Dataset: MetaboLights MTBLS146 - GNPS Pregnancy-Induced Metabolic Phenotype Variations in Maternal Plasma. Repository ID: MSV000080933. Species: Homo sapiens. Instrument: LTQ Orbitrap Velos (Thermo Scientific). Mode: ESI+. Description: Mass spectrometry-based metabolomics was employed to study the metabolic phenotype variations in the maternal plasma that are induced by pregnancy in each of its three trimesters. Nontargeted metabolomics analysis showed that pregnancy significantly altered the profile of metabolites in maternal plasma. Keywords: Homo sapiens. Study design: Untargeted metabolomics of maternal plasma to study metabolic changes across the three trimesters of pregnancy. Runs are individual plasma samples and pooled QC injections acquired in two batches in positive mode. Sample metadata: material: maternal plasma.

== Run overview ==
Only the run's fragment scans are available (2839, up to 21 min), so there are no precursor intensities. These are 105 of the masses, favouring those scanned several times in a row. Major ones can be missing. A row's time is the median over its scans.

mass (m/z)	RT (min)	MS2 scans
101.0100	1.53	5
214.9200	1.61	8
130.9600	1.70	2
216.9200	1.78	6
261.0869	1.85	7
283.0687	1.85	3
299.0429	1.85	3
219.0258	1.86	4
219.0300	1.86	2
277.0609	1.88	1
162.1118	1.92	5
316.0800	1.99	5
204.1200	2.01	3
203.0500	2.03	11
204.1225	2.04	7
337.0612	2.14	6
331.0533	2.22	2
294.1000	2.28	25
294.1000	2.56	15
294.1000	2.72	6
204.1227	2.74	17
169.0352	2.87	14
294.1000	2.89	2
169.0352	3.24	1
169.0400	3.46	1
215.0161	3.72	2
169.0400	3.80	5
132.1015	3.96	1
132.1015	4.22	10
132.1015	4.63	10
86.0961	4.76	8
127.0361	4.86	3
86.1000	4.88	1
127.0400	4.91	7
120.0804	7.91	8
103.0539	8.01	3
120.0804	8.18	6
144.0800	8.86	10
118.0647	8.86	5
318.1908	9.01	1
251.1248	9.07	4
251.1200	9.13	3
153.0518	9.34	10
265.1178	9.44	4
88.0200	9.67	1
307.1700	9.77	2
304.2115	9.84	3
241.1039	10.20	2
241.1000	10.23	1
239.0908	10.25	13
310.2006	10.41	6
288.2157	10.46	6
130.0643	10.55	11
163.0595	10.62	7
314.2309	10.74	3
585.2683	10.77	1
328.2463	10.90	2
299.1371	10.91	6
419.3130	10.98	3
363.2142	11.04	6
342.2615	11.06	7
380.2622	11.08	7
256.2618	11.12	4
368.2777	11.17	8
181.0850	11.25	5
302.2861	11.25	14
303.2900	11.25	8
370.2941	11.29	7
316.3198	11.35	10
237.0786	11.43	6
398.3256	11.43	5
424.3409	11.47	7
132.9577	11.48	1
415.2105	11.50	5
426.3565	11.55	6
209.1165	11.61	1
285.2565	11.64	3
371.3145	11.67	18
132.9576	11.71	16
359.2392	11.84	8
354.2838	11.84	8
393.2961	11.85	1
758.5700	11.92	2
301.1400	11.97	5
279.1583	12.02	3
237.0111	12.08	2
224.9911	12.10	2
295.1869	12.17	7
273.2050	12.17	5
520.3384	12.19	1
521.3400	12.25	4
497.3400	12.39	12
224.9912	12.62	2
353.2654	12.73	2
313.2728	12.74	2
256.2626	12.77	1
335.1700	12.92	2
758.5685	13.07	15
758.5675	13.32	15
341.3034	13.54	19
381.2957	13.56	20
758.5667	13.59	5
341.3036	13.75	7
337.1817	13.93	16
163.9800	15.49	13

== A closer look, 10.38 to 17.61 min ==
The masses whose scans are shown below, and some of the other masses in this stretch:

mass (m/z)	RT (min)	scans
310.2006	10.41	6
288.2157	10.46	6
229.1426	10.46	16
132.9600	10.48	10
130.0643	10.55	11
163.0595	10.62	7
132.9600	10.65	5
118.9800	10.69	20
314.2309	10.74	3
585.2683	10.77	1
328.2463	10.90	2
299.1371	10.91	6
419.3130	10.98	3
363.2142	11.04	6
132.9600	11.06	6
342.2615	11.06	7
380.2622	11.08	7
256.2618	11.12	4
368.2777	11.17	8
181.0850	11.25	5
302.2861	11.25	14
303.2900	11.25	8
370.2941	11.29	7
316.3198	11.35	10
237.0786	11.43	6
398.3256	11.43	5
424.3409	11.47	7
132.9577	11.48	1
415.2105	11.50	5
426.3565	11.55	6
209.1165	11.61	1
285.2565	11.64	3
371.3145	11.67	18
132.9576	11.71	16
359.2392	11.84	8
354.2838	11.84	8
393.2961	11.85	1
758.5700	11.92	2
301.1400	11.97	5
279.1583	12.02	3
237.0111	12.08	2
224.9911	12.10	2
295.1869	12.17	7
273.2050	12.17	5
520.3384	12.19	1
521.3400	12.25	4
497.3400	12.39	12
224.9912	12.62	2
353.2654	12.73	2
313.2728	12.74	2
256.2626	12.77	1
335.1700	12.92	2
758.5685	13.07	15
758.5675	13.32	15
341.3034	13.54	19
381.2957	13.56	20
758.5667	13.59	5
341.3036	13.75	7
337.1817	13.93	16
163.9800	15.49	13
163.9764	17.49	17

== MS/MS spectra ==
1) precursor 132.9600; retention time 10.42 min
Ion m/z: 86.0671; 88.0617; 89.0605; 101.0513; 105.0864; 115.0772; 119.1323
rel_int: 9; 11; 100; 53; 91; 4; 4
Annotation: Reads as inorganic or metal-containing ion. This scan alone may not settle the call. (p = 0.78)

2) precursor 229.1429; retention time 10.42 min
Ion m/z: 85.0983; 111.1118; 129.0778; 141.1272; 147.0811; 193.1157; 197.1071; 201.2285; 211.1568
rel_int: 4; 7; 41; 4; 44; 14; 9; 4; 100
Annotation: Tentative composition C12H21O4+. This scan alone may not settle the call. Much of the strong signal is not assigned to this ion.

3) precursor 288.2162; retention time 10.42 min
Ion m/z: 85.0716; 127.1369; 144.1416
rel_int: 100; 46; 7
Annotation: Tentative composition C15H30NO4+. This scan alone may not settle the call. Much of the strong signal is not assigned to this ion.

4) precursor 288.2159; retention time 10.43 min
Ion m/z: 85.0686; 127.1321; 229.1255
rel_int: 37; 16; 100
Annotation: Ion formula C15H30NO4+; adduct and structure open. This scan alone may not settle the call. Much of the strong signal is not assigned to this ion.

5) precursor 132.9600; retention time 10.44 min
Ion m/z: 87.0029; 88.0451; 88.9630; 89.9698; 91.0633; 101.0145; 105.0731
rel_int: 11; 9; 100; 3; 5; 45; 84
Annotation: Reads as inorganic or metal-containing ion. This scan alone may not settle the call. (p = 0.78)

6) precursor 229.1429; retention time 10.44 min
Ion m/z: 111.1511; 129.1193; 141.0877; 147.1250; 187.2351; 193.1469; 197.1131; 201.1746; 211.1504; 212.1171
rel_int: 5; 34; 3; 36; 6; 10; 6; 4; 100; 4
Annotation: Tentative composition C12H21O4+. This scan alone may not settle the call. Much of the strong signal is not assigned to this ion.

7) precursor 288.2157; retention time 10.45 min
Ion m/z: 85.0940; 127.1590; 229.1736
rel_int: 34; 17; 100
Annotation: Tentative composition C15H30NO4+. This scan alone may not settle the call. Much of the strong signal is not assigned to this ion.

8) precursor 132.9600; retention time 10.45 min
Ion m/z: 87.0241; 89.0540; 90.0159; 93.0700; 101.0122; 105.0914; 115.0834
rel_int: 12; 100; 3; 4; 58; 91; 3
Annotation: Reads as inorganic or metal-containing ion. This scan alone may not settle the call. (p = 0.78)

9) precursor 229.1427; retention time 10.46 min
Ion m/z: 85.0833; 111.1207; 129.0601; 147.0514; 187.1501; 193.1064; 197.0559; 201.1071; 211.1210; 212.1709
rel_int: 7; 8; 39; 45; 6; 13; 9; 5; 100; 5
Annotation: Tentative composition C12H21O4+. This scan alone may not settle the call. Much of the strong signal is not assigned to this ion.

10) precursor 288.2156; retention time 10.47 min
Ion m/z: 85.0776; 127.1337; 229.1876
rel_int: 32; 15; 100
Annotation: Tentative composition C15H30NO4+. This scan alone may not settle the call. Much of the strong signal is not assigned to this ion.

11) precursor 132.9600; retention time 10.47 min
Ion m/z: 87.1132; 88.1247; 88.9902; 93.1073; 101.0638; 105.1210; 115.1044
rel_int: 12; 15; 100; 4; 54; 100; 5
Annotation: Reads as inorganic or metal-containing ion. This scan alone may not settle the call. (p = 0.78)

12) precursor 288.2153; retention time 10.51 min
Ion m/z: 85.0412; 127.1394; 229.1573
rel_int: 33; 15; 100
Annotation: Tentative composition C15H30NO4+. This scan alone may not settle the call. Much of the strong signal is not assigned to this ion.

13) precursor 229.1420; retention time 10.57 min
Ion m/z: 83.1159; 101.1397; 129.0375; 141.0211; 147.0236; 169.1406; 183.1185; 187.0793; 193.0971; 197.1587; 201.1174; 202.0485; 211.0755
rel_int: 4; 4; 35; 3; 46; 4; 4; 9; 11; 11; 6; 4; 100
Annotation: Tentative composition C12H21O4+. This scan alone may not settle the call. Much of the strong signal is not assigned to this ion.

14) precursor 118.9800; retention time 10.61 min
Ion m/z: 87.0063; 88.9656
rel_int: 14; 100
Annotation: Reads as inorganic or metal-containing ion. (p = 0.65)

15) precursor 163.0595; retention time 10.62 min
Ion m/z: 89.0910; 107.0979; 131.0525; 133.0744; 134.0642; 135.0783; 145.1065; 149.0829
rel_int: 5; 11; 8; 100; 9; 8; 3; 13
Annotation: Tentative composition C6H11O5+. This scan alone may not settle the call. Much of the strong signal is not assigned to this ion.

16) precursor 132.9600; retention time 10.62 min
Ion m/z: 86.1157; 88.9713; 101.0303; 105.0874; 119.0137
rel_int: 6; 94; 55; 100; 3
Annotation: Reads as inorganic or metal-containing ion. This scan alone may not settle the call. (p = 0.78)

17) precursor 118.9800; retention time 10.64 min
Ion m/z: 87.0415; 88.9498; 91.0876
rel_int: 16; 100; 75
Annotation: Reads as inorganic or metal-containing ion. This scan alone may not settle the call. (p = 0.78)

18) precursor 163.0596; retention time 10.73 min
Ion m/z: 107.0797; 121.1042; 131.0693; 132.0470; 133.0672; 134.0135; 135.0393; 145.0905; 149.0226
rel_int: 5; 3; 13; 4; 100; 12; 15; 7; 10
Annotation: Tentative composition C6H11O5+. This scan alone may not settle the call. Much of the strong signal is not assigned to this ion.

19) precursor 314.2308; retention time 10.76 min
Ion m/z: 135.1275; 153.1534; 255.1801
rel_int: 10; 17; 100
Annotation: Tentative composition C17H32NO4+. This scan alone may not settle the call. Much of the strong signal is not assigned to this ion.

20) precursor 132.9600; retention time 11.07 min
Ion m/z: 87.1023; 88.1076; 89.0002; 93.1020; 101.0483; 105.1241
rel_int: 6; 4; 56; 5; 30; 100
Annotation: Reads as inorganic or metal-containing ion. This scan alone may not settle the call. (p = 0.78)

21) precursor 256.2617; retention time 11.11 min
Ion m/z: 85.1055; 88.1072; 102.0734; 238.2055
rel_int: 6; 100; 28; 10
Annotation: Tentative composition C16H34NO+. This scan alone may not settle the call.

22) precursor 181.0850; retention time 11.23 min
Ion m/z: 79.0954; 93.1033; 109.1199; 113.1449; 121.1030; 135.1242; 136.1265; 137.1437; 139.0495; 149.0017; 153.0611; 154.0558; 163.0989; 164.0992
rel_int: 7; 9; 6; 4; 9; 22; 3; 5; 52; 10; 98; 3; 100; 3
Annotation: Tentative composition C10H13O3+. This scan alone may not settle the call. Much of the strong signal is not assigned to this ion.

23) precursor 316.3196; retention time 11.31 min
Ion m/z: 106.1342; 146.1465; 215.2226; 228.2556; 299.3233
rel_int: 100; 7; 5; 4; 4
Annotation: Tentative composition C19H42NO2+. This scan alone may not settle the call. Much of the strong signal is not assigned to this ion.

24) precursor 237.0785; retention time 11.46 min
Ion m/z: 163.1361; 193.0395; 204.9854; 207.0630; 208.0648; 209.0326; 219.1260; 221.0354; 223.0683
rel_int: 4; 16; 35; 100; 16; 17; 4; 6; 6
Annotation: Reads as siloxane background ion. This scan alone may not settle the call. (p = 0.93)

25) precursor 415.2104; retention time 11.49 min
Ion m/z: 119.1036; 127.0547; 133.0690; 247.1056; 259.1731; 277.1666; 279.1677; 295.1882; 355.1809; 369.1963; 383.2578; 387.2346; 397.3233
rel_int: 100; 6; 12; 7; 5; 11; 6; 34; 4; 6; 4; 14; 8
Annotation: Tentative composition C24H31O6+. This scan alone may not settle the call. Much of the strong signal is not assigned to this ion.

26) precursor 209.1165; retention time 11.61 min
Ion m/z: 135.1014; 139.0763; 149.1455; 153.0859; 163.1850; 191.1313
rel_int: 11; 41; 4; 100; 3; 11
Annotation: Ion formula C12H17O3+; adduct and structure open. This scan alone may not settle the call. Much of the strong signal is not assigned to this ion.

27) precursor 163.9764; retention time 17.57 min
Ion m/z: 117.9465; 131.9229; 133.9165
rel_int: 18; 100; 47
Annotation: Reads as inorganic or metal-containing ion. (p = 0.80)

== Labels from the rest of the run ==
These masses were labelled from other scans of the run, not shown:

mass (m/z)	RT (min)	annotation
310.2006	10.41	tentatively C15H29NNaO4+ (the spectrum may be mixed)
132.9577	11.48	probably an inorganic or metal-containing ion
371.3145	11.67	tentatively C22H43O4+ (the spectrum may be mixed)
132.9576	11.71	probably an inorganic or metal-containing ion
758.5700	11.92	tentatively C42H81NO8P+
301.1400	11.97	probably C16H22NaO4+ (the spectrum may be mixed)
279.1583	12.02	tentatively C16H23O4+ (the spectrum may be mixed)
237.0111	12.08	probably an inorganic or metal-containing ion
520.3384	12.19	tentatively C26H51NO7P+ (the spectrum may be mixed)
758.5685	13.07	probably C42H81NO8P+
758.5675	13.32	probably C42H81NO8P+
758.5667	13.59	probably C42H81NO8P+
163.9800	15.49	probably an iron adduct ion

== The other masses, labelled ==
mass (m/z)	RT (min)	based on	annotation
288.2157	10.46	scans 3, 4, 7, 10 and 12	tentatively C15H30NO4+ (the spectrum may be mixed)
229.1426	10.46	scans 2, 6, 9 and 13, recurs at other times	tentatively C12H21O4+ (the spectrum may be mixed) (perhaps background, or a peak's tail)
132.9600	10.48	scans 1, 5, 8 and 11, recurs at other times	probably an inorganic or metal-containing ion (perhaps background, or a peak's tail)
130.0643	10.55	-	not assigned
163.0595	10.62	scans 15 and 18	tentatively C6H11O5+ (the spectrum may be mixed)
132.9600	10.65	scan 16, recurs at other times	probably an inorganic or metal-containing ion (perhaps background, or a peak's tail)
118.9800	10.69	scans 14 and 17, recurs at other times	probably an inorganic or metal-containing ion (perhaps background, or a peak's tail)
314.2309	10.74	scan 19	tentatively C17H32NO4+ (the spectrum may be mixed)
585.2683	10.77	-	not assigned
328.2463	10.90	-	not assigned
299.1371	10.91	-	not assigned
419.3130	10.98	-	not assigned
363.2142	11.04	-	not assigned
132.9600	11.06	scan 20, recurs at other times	probably an inorganic or metal-containing ion (perhaps background, or a peak's tail)
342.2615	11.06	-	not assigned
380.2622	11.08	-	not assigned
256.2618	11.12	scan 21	tentatively C16H34NO+
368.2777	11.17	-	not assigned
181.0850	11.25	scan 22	tentatively C10H13O3+ (the spectrum may be mixed)
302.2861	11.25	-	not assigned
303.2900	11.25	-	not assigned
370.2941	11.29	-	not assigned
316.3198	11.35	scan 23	tentatively C19H42NO2+ (the spectrum may be mixed)
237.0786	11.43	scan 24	probably a siloxane background ion
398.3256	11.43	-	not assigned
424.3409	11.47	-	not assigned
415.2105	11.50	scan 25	tentatively C24H31O6+ (the spectrum may be mixed)
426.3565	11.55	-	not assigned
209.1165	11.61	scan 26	probably C12H17O3+ (the spectrum may be mixed)
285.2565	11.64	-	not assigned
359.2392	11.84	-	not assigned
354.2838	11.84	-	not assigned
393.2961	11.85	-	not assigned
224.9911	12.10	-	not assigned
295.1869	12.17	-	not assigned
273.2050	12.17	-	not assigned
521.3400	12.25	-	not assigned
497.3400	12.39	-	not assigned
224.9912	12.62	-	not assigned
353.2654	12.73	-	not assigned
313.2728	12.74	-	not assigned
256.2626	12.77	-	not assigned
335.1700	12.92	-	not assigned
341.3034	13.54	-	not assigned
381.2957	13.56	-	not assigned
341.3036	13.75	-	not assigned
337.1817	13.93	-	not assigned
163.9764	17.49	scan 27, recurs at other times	probably an inorganic or metal-containing ion (perhaps background, or a peak's tail)